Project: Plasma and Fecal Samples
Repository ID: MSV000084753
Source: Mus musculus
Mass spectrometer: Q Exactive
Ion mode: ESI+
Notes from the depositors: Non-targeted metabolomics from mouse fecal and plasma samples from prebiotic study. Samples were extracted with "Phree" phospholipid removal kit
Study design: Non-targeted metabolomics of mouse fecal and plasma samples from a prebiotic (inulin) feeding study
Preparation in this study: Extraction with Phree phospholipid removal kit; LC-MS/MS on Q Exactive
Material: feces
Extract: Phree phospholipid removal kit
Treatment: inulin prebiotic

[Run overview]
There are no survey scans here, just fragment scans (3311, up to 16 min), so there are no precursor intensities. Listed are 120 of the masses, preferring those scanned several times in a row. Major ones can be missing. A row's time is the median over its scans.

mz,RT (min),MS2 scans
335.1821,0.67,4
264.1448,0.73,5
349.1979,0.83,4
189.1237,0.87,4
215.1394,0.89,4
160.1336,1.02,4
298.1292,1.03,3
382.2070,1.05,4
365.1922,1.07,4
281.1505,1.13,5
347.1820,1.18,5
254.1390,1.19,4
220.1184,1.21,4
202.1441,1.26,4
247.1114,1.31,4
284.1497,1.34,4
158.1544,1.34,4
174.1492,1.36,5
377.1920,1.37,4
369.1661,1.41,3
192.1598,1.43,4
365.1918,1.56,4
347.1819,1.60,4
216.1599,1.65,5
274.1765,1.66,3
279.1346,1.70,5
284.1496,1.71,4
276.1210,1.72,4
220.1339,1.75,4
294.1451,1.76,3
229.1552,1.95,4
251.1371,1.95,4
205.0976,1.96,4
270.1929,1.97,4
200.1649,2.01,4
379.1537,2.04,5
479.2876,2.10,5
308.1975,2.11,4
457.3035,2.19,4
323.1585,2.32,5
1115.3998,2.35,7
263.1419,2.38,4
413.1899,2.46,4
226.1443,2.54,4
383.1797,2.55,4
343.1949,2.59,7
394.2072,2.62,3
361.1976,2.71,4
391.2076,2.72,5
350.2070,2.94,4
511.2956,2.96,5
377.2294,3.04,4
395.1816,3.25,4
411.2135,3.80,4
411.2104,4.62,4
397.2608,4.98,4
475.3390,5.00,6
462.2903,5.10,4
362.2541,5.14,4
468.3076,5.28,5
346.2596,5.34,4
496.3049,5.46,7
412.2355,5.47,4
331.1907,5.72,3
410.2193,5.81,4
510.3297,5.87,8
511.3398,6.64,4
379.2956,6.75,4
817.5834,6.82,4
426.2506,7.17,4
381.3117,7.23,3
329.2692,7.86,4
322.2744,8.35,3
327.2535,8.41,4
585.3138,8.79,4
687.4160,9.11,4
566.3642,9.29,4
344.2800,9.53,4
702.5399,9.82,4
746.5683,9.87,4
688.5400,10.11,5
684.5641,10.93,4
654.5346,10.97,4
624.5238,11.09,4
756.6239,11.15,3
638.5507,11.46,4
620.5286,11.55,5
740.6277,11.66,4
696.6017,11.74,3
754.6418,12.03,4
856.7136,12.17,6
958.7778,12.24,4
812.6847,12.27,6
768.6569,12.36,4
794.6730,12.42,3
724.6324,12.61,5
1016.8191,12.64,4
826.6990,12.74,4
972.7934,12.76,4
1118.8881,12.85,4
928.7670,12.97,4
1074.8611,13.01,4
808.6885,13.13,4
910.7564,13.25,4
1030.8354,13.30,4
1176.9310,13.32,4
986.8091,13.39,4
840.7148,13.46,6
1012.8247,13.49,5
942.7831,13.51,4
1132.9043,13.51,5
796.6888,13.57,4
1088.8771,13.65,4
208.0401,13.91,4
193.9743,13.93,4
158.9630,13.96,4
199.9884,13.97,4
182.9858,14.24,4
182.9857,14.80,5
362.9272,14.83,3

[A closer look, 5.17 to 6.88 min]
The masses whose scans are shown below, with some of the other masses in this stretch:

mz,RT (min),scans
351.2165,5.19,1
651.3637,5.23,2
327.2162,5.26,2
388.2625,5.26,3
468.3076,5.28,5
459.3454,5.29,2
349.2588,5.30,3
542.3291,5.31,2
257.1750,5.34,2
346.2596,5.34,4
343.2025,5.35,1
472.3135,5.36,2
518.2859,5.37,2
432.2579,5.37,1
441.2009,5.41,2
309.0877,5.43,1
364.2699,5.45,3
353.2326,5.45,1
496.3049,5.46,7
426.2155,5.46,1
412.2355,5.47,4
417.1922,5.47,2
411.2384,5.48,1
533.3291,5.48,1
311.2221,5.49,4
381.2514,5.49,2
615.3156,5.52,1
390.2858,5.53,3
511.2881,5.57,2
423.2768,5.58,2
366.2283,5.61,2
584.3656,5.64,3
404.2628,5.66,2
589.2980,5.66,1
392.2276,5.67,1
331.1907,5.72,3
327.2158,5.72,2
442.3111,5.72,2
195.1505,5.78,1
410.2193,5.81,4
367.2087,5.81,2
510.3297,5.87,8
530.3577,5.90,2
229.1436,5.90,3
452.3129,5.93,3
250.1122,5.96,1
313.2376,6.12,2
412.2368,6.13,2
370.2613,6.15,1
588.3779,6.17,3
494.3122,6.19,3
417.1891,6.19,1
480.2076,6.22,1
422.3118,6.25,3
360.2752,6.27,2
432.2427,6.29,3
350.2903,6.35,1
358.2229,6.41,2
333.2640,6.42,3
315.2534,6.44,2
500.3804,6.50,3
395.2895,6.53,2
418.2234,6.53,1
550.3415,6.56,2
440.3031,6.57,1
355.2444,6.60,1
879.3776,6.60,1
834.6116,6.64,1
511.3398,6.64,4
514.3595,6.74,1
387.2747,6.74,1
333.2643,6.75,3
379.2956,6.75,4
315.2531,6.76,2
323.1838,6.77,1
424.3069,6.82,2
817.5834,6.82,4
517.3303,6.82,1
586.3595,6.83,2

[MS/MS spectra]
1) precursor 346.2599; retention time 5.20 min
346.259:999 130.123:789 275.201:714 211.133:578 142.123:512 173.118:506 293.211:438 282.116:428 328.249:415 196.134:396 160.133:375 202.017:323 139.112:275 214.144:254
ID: Tentative composition C18H36NO5+. This ion alone may not settle the call. Estimated probability 0.89.
Fragment ions:
m/z 130.123 C7H16NO+
m/z 139.112 C9H15O+
m/z 142.123 C8H16NO+
m/z 160.133 C8H18NO2+ loss of C10H18O3
m/z 173.118 C9H17O3+ loss of C9H19NO2
m/z 214.144 C11H20NO3+ loss of C7H16O2
m/z 275.201 C18H27O2+
m/z 293.211 C18H29O3+ loss of 2 H2O + NH3
m/z 328.249 C18H34NO4+ loss of H2O
m/z 346.259 precursor

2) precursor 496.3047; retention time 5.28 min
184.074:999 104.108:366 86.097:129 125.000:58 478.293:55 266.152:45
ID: [M+H]+ of PC 15:0, C23H46NO8P. Estimated probability 0.95.
Fragment ions:
m/z 86.097 C5H12N+
m/z 104.108 C5H14NO+
m/z 125.000 C2H6O4P+
m/z 184.074 C5H15NO4P+
m/z 266.152 C11H25NO4P+
m/z 478.293 C23H45NO7P+ loss of H2O

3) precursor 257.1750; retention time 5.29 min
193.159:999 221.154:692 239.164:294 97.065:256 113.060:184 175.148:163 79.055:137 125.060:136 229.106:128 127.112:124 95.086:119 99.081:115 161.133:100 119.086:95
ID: Composition C14H25O4+; not identified further. Estimated probability 1.00.
Fragment ions:
m/z 79.055 C6H7+ loss of C8H18O4
m/z 95.086 C7H11+ loss of C7H14O4
m/z 97.065 C6H9O+ loss of C8H16O3
m/z 99.081 C6H11O+ loss of C8H14O3
m/z 113.060 C6H9O2+ loss of C8H16O2
m/z 119.086 C9H11+
m/z 125.060 C7H9O2+ loss of C7H16O2
m/z 127.112 C8H15O+ loss of C6H10O3
m/z 161.133 C12H17+
m/z 175.148 C13H19+
m/z 193.159 C13H21O+ loss of CH2O2 + H2O
m/z 221.154 C14H21O2+ loss of 2 H2O
m/z 239.164 C14H23O3+ loss of H2O

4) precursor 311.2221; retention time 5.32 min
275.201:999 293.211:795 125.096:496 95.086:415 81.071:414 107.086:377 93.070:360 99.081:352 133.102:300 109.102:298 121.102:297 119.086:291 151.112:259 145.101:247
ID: Composition C18H31O4+; not identified further. Estimated probability 1.00. Likely class: Fatty Acyls.
Fragment ions:
m/z 81.071 C6H9+
m/z 93.070 C7H9+
m/z 95.086 C7H11+
m/z 99.081 C6H11O+
m/z 107.086 C8H11+
m/z 109.102 C8H13+
m/z 119.086 C9H11+ loss of C9H20O4
m/z 121.102 C9H13+ loss of C9H18O4
m/z 125.096 C8H13O+ loss of C10H18O3
m/z 133.102 C10H13+ loss of C8H18O4
m/z 145.101 C11H13+
m/z 151.112 C10H15O+ loss of C8H16O3
m/z 275.201 C18H27O2+ loss of 2 H2O
m/z 293.211 C18H29O3+ loss of H2O

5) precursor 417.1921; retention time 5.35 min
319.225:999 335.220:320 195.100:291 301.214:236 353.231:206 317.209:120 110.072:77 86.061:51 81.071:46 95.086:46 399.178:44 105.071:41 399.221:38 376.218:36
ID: C18H34NaO7S+; most likely C18H34O7S as [M+Na]+. No structure assigned. Estimated probability 0.76.
Structure candidates for C18H34O7S [M+Na]+, most likely first:
0.05 8-(3-octyloxiran-2-yl)-8-sulfooctaneperoxoic acid, CCCCCCCCC1OC1C(CCCCCCC(=O)OO)S(=O)(=O)O
0.04 8-[3-(1-sulfooctyl)oxiran-2-yl]octaneperoxoic acid, CCCCCCCC(C1OC1CCCCCCCC(=O)OO)S(=O)(=O)O
0.03 10-hydroxy-11-(3-pentyloxiran-2-yl)-9-sulfoundecanoic acid, CCCCCC1OC1CC(O)C(CCCCCCCC(=O)O)S(=O)(=O)O
0.03 CCCCCC(O)C=CC(O)C(CCCCCCCC(=O)O)S(=O)(=O)O (in silico)
0.85 something else
Fragment ions:
m/z 81.071 C6H9+
m/z 95.086 C7H11+
m/z 105.071 C8H9+
m/z 195.100 C9H16NaO3+
m/z 319.225 C18H32NaO3+ loss of H2O4S
m/z 335.220 C18H32NaO4+ loss of H2O3S
m/z 353.231 C18H34NaO5+ loss of O2S

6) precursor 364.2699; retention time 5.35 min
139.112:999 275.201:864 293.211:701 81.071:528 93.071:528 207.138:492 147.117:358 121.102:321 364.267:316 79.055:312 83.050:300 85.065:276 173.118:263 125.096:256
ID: A weak lead: FA 18:1;O4, C18H34O6, [M+NH4]+. Estimated probability 0.71.
Fragment ions:
m/z 79.055 C6H7+
m/z 81.071 C6H9+
m/z 83.050 C5H7O+
m/z 85.065 C5H9O+
m/z 93.071 C7H9+
m/z 121.102 C9H13+
m/z 125.096 C8H13O+
m/z 139.112 C9H15O+
m/z 147.117 C11H15+
m/z 173.118 C9H17O3+ loss of C9H21NO3
m/z 275.201 C18H27O2+
m/z 293.211 C18H29O3+
m/z 364.267 precursor

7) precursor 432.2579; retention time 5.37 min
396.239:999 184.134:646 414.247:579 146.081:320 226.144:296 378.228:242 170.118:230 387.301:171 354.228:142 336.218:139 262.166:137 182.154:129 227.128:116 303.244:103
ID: Tentative composition C19H39NNaO8+. This ion alone may not settle the call. Estimated probability 0.89.
Fragment ions:
m/z 146.081 C6H12NO3+
m/z 170.118 C9H16NO2+
m/z 182.154 C11H20NO+
m/z 184.134 C10H18NO2+
m/z 226.144 C12H20NO3+
m/z 227.128 C12H19O4+
m/z 262.166 C12H24NO5+ loss of C7H15NaO3
m/z 336.218 C19H30NO4+
m/z 354.228 C19H32NO5+
m/z 414.247 C19H37NNaO7+ loss of H2O

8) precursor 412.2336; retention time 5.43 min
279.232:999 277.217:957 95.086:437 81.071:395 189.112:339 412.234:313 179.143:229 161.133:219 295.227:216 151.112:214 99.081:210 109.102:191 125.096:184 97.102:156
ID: Appears at about the same time as scan 5, and together they fit one molecule, C18H34O7S, as [M+Na]+ there and [M+NH4]+ here. From this scan alone: Ranked ion formulas (unconfirmed): C21H34NO7+ 0.85. If C21H34NO7+: assigned ions: 295.227 C18H31O3+, 279.232 C18H31O2+, 277.217 C18H29O2+, 189.112 C9H17O4+, 179.143 C12H19O+, 161.133 C12H17+, 151.112 C10H15O+, 125.096 C8H13O+, 109.102 C8H13+, 99.081 C6H11O+, 97.102 C7H13+, 95.086 C7H11+, 81.071 C6H9+. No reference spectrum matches.

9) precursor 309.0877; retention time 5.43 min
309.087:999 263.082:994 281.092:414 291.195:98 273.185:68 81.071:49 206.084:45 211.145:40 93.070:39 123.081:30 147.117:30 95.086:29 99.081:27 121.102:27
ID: [M+H]+ of C17H12N2O4, probably Flazin, O=C(O)c1cc2c([nH]c3ccccc32)c(-c2ccc(CO)o2)n1. Estimated probability 0.73.
Structure candidates for C17H12N2O4 [M+H]+, most likely first:
0.73 Flazin, O=C(O)c1cc2c([nH]c3ccccc32)c(-c2ccc(CO)o2)n1
0.27 something else
Fragment ions:
m/z 263.082 C16H11N2O2+ loss of CH2O2
m/z 281.092 C16H13N2O3+ loss of CO
m/z 309.087 precursor

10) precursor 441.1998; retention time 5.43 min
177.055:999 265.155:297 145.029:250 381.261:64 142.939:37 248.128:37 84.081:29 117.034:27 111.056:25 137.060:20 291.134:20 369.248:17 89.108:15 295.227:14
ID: [M+H]+ of C24H28N2O6, probably Diferuloyl putrescine, COc1cc(C=CC(=O)NCCCCNC(=O)C=Cc2ccc(O)c(OC)c2)ccc1O. Estimated probability 0.84. Likely class: Cinnamic acids and derivatives.
Structure candidates for C24H28N2O6 [M+H]+, most likely first:
0.84 Diferuloyl putrescine, COc1cc(C=CC(=O)NCCCCNC(=O)C=Cc2ccc(O)c(OC)c2)ccc1O
0.16 something else
Fragment ions:
m/z 145.029 C9H5O2+
m/z 177.055 C10H9O3+ feruloyl acylium
m/z 265.155 C14H21N2O3+ (*NCCCCNC(=O)C=Cc1ccc(O)c(OC)c1)

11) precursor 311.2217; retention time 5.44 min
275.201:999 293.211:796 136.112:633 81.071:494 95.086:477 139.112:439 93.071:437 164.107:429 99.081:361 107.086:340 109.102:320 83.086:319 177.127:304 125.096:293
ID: Losses from the precursor: H2O to 293.211, 2 H2O to 275.201. Fragments with one fitting formula: 136.112 C9H14N+, 125.096 C8H13O+, 109.102 C8H13+, 107.086 C8H11+, 99.081 C6H11O+, 95.086 C7H11+, 93.071 C7H9+, 83.086 C6H11+, 81.071 C6H9+. No formula scored well. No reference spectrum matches.

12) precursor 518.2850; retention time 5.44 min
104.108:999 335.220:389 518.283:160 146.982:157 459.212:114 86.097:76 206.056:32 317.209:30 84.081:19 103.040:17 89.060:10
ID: C23H46NNaO8P+; most likely C23H46NO8P as [M+Na]+. No structure assigned. Estimated probability 0.81. Likely class: Glycerophospholipids.
Fragment ions:
m/z 86.097 C5H12N+
m/z 104.108 C5H14NO+
m/z 146.982 C2H5NaO4P+
m/z 335.220 C18H32NaO4+ loss of C5H14NO4P
m/z 459.212 C20H37NaO8P+ loss of C3H9N
m/z 518.283 precursor

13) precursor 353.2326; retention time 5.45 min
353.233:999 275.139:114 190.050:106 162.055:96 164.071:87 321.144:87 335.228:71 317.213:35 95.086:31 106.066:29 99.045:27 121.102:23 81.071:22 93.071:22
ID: Composition C20H33O5+; not identified further. This scan alone may not settle the call.

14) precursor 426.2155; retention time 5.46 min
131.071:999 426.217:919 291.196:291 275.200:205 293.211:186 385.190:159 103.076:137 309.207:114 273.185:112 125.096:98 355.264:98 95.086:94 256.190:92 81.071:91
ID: Fragments with one fitting formula: 131.071 C6H11O3+, 103.076 C5H11O2+, 95.086 C7H11+, 81.071 C6H9+. No formula scored well. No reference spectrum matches.

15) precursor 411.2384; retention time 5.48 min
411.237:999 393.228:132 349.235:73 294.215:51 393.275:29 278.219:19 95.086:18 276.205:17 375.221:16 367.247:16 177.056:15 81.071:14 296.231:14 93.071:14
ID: C22H35O7+; most likely C22H34O7 as [M+H]+. No structure assigned. Estimated probability 0.76.
Structure candidates for C22H34O7 [M+H]+, most likely first:
0.15 Mangromicin G, CCCC1C(O)=C2CCC3(CO)CC(C)C(O3)C(O)CC(C)C(=O)CC1OC2=O
0.13 Mangromicin D, CCCC1C(O)=C2CCC3(C)CC(C)C(O3)C(O)CC(CO)C(=O)CC1OC2=O
0.13 Mangromicin A, CCCC1C(O)=C2CCC3(C)CC(C)C(O3)C(O)C(O)C(C)C(=O)CC1OC2=O
0.04 CCCC1C(=O)C2CCC3(C)CC(C)C(O3)C(O)C(O)C(C)C(=O)CC1OC2=O
0.55 something else
Fragment ions:
m/z 81.071 C6H9+
m/z 93.071 C7H9+
m/z 95.086 C7H11+
m/z 177.056 C10H9O3+
m/z 367.247 C21H35O5+ loss of CO2
m/z 393.228 C22H33O6+ loss of H2O
m/z 411.237 precursor

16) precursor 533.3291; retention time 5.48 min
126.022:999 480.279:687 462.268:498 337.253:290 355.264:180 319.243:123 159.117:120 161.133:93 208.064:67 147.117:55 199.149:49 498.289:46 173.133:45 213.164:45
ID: [M+NH4]+ of C26H45NO7S; best candidate, uncertain: taurohyocholic acid, CC(CCC(=O)NCCS(=O)(=O)O)C1CCC2C3C(O)C(O)C4CC(O)CCC4(C)C3CCC12C. Estimated probability 0.67.
Structure candidates for C26H45NO7S [M+NH4]+, most likely first:
0.67 taurohyocholic acid, CC(CCC(=O)NCCS(=O)(=O)O)C1CCC2C3C(O)C(O)C4CC(O)CCC4(C)C3CCC12C
0.05 CC(CCC(=O)NCCS(=O)(=O)O)C1CCC2C3(O)CCC4CC(O)CCC4(C)C3CC(O)C12C
0.28 something else
Fragment ions:
m/z 126.022 C2H8NO3S+
m/z 147.117 C11H15+
m/z 159.117 C12H15+
m/z 161.133 C12H17+
m/z 173.133 C13H17+
m/z 199.149 C15H19+
m/z 208.064 C7H14NO4S+
m/z 213.164 C16H21+
m/z 355.264 C24H35O2+
m/z 462.268 C26H40NO4S+
m/z 480.279 C26H42NO5S+ loss of 2 H2O + NH3
m/z 498.289 C26H44NO6S+ loss of H2O + NH3

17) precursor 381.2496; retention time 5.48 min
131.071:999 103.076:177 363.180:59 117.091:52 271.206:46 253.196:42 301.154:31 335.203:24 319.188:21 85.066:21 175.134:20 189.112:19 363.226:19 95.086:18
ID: Tentative composition C18H37O8+. Estimated probability 0.61.
Structure candidates for C18H36O8 [M+H]+, most likely first:
0.13 CC(O)COC(C)COC(C)COC(C)COC(C)COC(C)C(=O)O (in silico)
0.87 something else
Fragment ions:
m/z 103.076 C5H11O2+
m/z 117.091 C6H13O2+
m/z 131.071 C6H11O3+

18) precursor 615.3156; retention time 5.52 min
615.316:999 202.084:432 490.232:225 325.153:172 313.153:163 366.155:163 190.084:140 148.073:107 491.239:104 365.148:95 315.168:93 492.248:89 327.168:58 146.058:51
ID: [M+Na]+ of C33H44N4O6; best candidate, uncertain: Urobilinogen, CCC1=C(C)C(Cc2[nH]c(Cc3[nH]c(CC4NC(=O)C(C)=C4CC)c(C)c3CCC(=O)O)c(CCC(=O)O)c2C)NC1=O. Estimated probability 0.66. Likely class: Tetrapyrroles and derivatives.
Structure candidates for C33H44N4O6 [M+Na]+, most likely first:
0.66 Urobilinogen, CCC1=C(C)C(Cc2[nH]c(Cc3[nH]c(CC4NC(=O)C(C)=C4CC)c(C)c3CCC(=O)O)c(CCC(=O)O)c2C)NC1=O
0.08 CCC1=C(C)C(Cc2[nH]c(Cc3[nH]c(CC4NC(=O)C(CC)=C4C)c(C)c3CCC(=O)O)c(CCC(=O)O)c2C)NC1=O
0.26 something else
Fragment ions:
m/z 146.058 C7H9NNaO+
m/z 148.073 C7H11NNaO+
m/z 190.084 C9H13NNaO2+
m/z 202.084 C10H13NNaO2+
m/z 490.232 C26H33N3NaO5+ loss of C7H11NO
m/z 491.239 C26H34N3NaO5+•
m/z 492.248 C26H35N3NaO5+ loss of C7H9NO
m/z 615.316 precursor

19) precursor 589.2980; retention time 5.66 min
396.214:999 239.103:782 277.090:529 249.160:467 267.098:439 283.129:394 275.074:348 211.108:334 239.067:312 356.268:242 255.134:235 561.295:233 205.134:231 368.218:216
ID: No formula scored well. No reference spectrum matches.

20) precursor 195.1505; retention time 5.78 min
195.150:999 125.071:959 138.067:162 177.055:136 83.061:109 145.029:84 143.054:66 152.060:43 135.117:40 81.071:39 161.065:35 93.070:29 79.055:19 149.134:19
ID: Tentative composition C11H19N2O+. Estimated probability 0.50.
Fragment ions:
m/z 81.071 C6H9+ loss of C5H10N2O
m/z 83.061 C4H7N2+ loss of C7H12O
m/z 125.071 C6H9N2O+ loss of C5H10
m/z 135.117 C10H15+ loss of CH4N2O
m/z 195.150 precursor

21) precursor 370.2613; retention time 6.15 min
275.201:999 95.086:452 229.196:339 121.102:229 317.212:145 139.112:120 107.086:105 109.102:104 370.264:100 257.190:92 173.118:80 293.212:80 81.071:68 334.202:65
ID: Tentative composition C20H36NO5+. This scan alone may not settle the call. Estimated probability 0.51.
Fragment ions:
m/z 81.071 C6H9+
m/z 95.086 C7H11+
m/z 107.086 C8H11+
m/z 109.102 C8H13+
m/z 121.102 C9H13+
m/z 139.112 C9H15O+
m/z 173.118 C9H17O3+ loss of C11H19NO2
m/z 229.196 C17H25+
m/z 257.190 C18H25O+
m/z 275.201 C18H27O2+
m/z 293.212 C18H29O3+ loss of C2H7NO2
m/z 317.212 C20H29O3+ loss of 2 H2O + NH3
m/z 370.264 precursor

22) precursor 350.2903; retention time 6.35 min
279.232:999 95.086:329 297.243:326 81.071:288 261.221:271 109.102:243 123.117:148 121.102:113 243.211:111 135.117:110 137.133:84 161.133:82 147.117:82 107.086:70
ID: C18H40NO5+; most likely C18H36O5 as [M+NH4]+. No structure assigned. Estimated probability 0.94. Likely class: Fatty Acyls.
Structure candidates for C18H36O5 [M+NH4]+, most likely first:
0.19 Isophloionolic acid, O=C(O)CCCCCCCC(O)C(O)CCCCCCCCO
0.81 something else
Fragment ions:
m/z 81.071 C6H9+
m/z 95.086 C7H11+
m/z 107.086 C8H11+
m/z 109.102 C8H13+
m/z 121.102 C9H13+
m/z 123.117 C9H15+
m/z 135.117 C10H15+
m/z 137.133 C10H17+
m/z 147.117 C11H15+
m/z 161.133 C12H17+
m/z 261.221 C18H29O+
m/z 279.232 C18H31O2+
m/z 297.243 C18H33O3+ loss of 2 H2O + NH3

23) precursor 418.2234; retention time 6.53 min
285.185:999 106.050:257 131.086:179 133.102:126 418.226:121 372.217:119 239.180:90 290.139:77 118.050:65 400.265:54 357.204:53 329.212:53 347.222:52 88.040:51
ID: Composition C23H32NO6+; not identified further. Estimated probability 0.98. Likely class: Prenol lipids.
Fragment ions:
m/z 88.040 C3H6NO2+
m/z 106.050 C3H8NO3+
m/z 118.050 C4H8NO3+
m/z 131.086 C10H11+
m/z 133.102 C10H13+
m/z 239.180 C18H23+ loss of C5H9NO6
m/z 285.185 C19H25O2+ loss of C4H7NO4
m/z 290.139 C16H20NO4+ loss of C7H12O2
m/z 329.212 C21H29O3+ loss of C2H3NO3
m/z 347.222 C21H31O4+ loss of C2HNO2
m/z 372.217 C22H30NO4+ loss of CH2O2
m/z 418.226 precursor

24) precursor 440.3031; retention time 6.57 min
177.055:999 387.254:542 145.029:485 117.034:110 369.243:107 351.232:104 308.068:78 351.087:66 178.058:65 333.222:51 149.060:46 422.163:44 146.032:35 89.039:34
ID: Tentative composition C24H42NO6+. The call may need more than this one scan. Estimated probability 0.55.
Fragment ions:
m/z 117.034 C8H5O+
m/z 145.029 C9H5O2+
m/z 149.060 C9H9O2+
m/z 177.055 C10H9O3+
m/z 351.232 C24H31O2+
m/z 369.243 C24H33O3+
m/z 387.254 C24H35O4+ loss of 2 H2O + NH3

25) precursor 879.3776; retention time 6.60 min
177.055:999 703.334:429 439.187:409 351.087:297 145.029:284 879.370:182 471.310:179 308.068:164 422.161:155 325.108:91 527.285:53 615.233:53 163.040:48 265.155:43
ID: C48H55N4O12+; most likely C48H54N4O12 as [M+H]+. No structure assigned. Estimated probability 0.93.
Structure candidates for C48H54N4O12 [M+H]+, most likely first:
0.14 COc1cc(C=CC(=O)NCCCCNC(=O)C=Cc2cc(OC)c3c(c2)C(C(=O)NCCCCNC(=O)C=Cc2ccc(O)c(OC)c2)C(c2ccc(O)c(OC)c2)O3)ccc1O (in silico)
0.86 something else
Fragment ions:
m/z 145.029 C9H5O2+
m/z 163.040 C9H7O3+
m/z 177.055 C10H9O3+
m/z 265.155 C14H21N2O3+
m/z 308.068 C16H10N3O4+
m/z 351.087 C20H15O6+
m/z 422.161 C24H24NO6+
m/z 439.187 C24H27N2O6+
m/z 703.334 C38H47N4O9+ loss of C10H8O3

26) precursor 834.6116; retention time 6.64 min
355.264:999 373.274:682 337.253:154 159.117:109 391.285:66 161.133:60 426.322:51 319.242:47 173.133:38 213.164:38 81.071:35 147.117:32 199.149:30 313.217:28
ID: Tentative composition C48H84NO10+. Estimated probability 0.62.
Fragment ions:
m/z 159.117 C12H15+
m/z 161.133 C12H17+
m/z 319.242 C24H31+
m/z 337.253 C24H33O+
m/z 355.264 C24H35O2+
m/z 373.274 C24H37O3+
m/z 391.285 C24H39O4+
m/z 426.322 C24H44NO5+

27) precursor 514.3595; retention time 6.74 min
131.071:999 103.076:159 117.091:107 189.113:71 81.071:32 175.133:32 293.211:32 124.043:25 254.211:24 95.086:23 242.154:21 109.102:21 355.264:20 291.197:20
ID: C24H52NO10+; most likely C24H48O10 as [M+NH4]+. No structure assigned. Estimated probability 0.95.
Structure candidates for C24H48O10 [M+NH4]+, most likely first:
0.12 CC(O)COC(C)COC(C)COC(C)COC(C)COC(C)COC(C)COC(C)C(=O)O (in silico)
0.07 CC(O)COC(C)COC(C)COC(C)C(=O)OC(C)COC(C)COC(C)COC(C)CO
0.05 CC(O)COC(C)COC(C)COC(C)COC(C)COC(C)COC(C)COCCC(=O)O
0.76 something else
Fragment ions:
m/z 103.076 C5H11O2+
m/z 117.091 C6H13O2+
m/z 131.071 C6H11O3+
m/z 189.113 C9H17O4+

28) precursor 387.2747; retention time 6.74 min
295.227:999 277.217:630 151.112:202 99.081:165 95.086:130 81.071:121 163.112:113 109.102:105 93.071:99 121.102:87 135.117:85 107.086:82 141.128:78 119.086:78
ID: C21H39O6+; most likely C21H38O6 as [M+H]+. No structure assigned. Estimated probability 0.94.
Fragment ions:
m/z 81.071 C6H9+
m/z 93.071 C7H9+
m/z 95.086 C7H11+
m/z 99.081 C6H11O+
m/z 107.086 C8H11+
m/z 109.102 C8H13+
m/z 119.086 C9H11+
m/z 121.102 C9H13+
m/z 135.117 C10H15+
m/z 141.128 C9H17O+
m/z 151.112 C10H15O+
m/z 163.112 C11H15O+
m/z 277.217 C18H29O2+
m/z 295.227 C18H31O3+ loss of C3H8O3

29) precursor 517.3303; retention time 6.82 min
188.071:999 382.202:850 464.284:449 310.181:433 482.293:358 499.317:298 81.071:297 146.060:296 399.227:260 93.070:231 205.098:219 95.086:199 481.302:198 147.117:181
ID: C29H45N2O6+; most likely C29H44N2O6 as [M+H]+. No structure assigned. Estimated probability 0.97. Likely class: Carboxylic acids and derivatives.
Fragment ions:
m/z 81.071 C6H9+
m/z 93.070 C7H9+
m/z 95.086 C7H11+
m/z 146.060 C9H8NO+
m/z 147.117 C11H15+
m/z 188.071 C11H10NO2+
m/z 205.098 C11H13N2O2+
m/z 310.181 C20H24NO2+
m/z 482.293 C29H40NO5+ loss of H2O + NH3
m/z 499.317 C29H43N2O5+ loss of H2O

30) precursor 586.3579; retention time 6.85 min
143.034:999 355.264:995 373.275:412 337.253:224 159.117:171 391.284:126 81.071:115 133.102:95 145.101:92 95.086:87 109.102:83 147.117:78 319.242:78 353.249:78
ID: C30H52NO10+; most likely C30H48O10 as [M+NH4]+. No structure assigned. Estimated probability 0.91. Likely class: Steroids and steroid derivatives.
Fragment ions:
m/z 81.071 C6H9+
m/z 95.086 C7H11+
m/z 109.102 C8H13+
m/z 133.102 C10H13+
m/z 143.034 C6H7O4+
m/z 145.101 C11H13+
m/z 147.117 C11H15+
m/z 159.117 C12H15+
m/z 319.242 C24H31+
m/z 373.275 C24H37O3+
m/z 391.284 C24H39O4+ loss of C6H13NO6

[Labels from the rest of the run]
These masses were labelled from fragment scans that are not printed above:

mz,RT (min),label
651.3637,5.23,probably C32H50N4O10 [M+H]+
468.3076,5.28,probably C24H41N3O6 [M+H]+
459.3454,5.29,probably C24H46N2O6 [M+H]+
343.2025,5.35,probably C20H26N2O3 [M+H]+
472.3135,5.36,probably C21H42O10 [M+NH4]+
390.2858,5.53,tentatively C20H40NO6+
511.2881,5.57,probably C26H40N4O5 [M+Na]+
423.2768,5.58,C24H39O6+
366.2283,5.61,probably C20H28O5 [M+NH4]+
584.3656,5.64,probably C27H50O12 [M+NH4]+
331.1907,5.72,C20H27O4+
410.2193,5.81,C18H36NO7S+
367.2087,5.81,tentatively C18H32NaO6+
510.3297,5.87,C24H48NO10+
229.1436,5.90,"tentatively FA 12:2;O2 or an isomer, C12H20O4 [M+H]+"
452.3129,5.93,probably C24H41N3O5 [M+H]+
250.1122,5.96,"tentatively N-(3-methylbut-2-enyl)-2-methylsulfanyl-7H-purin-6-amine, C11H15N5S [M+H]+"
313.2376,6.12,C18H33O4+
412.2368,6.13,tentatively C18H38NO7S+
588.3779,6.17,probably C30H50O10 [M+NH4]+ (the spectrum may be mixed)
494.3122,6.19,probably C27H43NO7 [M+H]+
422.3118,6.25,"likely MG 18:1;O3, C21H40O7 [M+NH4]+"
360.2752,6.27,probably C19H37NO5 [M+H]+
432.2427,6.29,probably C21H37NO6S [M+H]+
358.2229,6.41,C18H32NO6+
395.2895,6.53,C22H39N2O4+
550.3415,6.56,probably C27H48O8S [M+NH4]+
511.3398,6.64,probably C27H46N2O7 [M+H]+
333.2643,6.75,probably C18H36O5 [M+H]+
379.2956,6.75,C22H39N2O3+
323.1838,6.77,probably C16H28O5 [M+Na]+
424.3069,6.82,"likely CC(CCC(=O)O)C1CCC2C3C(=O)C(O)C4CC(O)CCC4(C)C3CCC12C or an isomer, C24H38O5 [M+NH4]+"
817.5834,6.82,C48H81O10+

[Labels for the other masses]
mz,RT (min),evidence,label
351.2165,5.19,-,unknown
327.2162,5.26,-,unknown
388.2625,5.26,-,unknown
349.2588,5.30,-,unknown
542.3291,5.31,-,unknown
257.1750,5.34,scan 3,C14H25O4+
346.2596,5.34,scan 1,tentatively C18H36NO5+
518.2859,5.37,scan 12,probably C23H46NO8P [M+Na]+
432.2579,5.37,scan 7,tentatively C19H39NNaO8+
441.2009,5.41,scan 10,"likely Diferuloyl putrescine, C24H28N2O6 [M+H]+"
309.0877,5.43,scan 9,"likely Flazin, C17H12N2O4 [M+H]+"
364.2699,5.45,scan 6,"tentatively FA 18:1;O4, C18H34O6 [M+NH4]+"
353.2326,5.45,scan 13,probably C20H33O5+
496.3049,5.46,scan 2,"PC 15:0, C23H46NO8P [M+H]+"
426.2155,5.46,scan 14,unknown
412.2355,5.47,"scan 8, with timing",probably [M+NH4]+ of the molecule that gives 417.1922 (C18H34O7S)
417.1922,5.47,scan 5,probably C18H34O7S [M+Na]+
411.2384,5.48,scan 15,probably C22H34O7 [M+H]+
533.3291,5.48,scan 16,"tentatively taurohyocholic acid, C26H45NO7S [M+NH4]+"
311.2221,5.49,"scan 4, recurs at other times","C18H31O4+ (perhaps background, or a peak's tail)"
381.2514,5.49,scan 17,tentatively C18H37O8+
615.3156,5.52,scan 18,"tentatively Urobilinogen, C33H44N4O6 [M+Na]+"
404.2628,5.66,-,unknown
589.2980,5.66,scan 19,unknown
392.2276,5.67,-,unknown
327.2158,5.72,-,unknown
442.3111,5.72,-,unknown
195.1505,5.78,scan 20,tentatively C11H19N2O+
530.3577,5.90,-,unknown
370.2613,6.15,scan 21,tentatively C20H36NO5+
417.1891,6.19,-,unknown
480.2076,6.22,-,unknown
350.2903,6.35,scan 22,probably C18H36O5 [M+NH4]+
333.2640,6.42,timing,probably [M+H]+ of the molecule that gives 350.2903 (C18H36O5)
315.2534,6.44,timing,probably [M+H-H2O]+ of the molecule that gives 350.2903 (C18H36O5)
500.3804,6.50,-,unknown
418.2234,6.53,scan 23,C23H32NO6+
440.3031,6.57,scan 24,tentatively C24H42NO6+
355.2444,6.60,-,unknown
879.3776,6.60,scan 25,probably C48H54N4O12 [M+H]+
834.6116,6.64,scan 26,tentatively C48H84NO10+
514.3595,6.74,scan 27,probably C24H48O10 [M+NH4]+
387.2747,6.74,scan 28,probably C21H38O6 [M+H]+
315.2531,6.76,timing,probably [M+H-H2O]+ of the molecule that gives 333.2643 (C18H36O5)
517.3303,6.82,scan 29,probably C29H44N2O6 [M+H]+
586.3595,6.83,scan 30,probably C30H48O10 [M+NH4]+

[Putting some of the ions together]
- At 5.47 min, 2 masses probably come from one molecule, C18H34O7S: 417.1922 [M+Na]+ and 412.2355 [M+NH4]+.
- At 6.35 min, 3 masses probably come from one molecule, C18H36O5: 350.2903 [M+NH4]+, 333.2640 [M+H]+ and 315.2534 [M+H-H2O]+.
- At 6.75 min, 2 masses probably come from one molecule, C18H36O5: 333.2643 [M+H]+ and 315.2531 [M+H-H2O]+.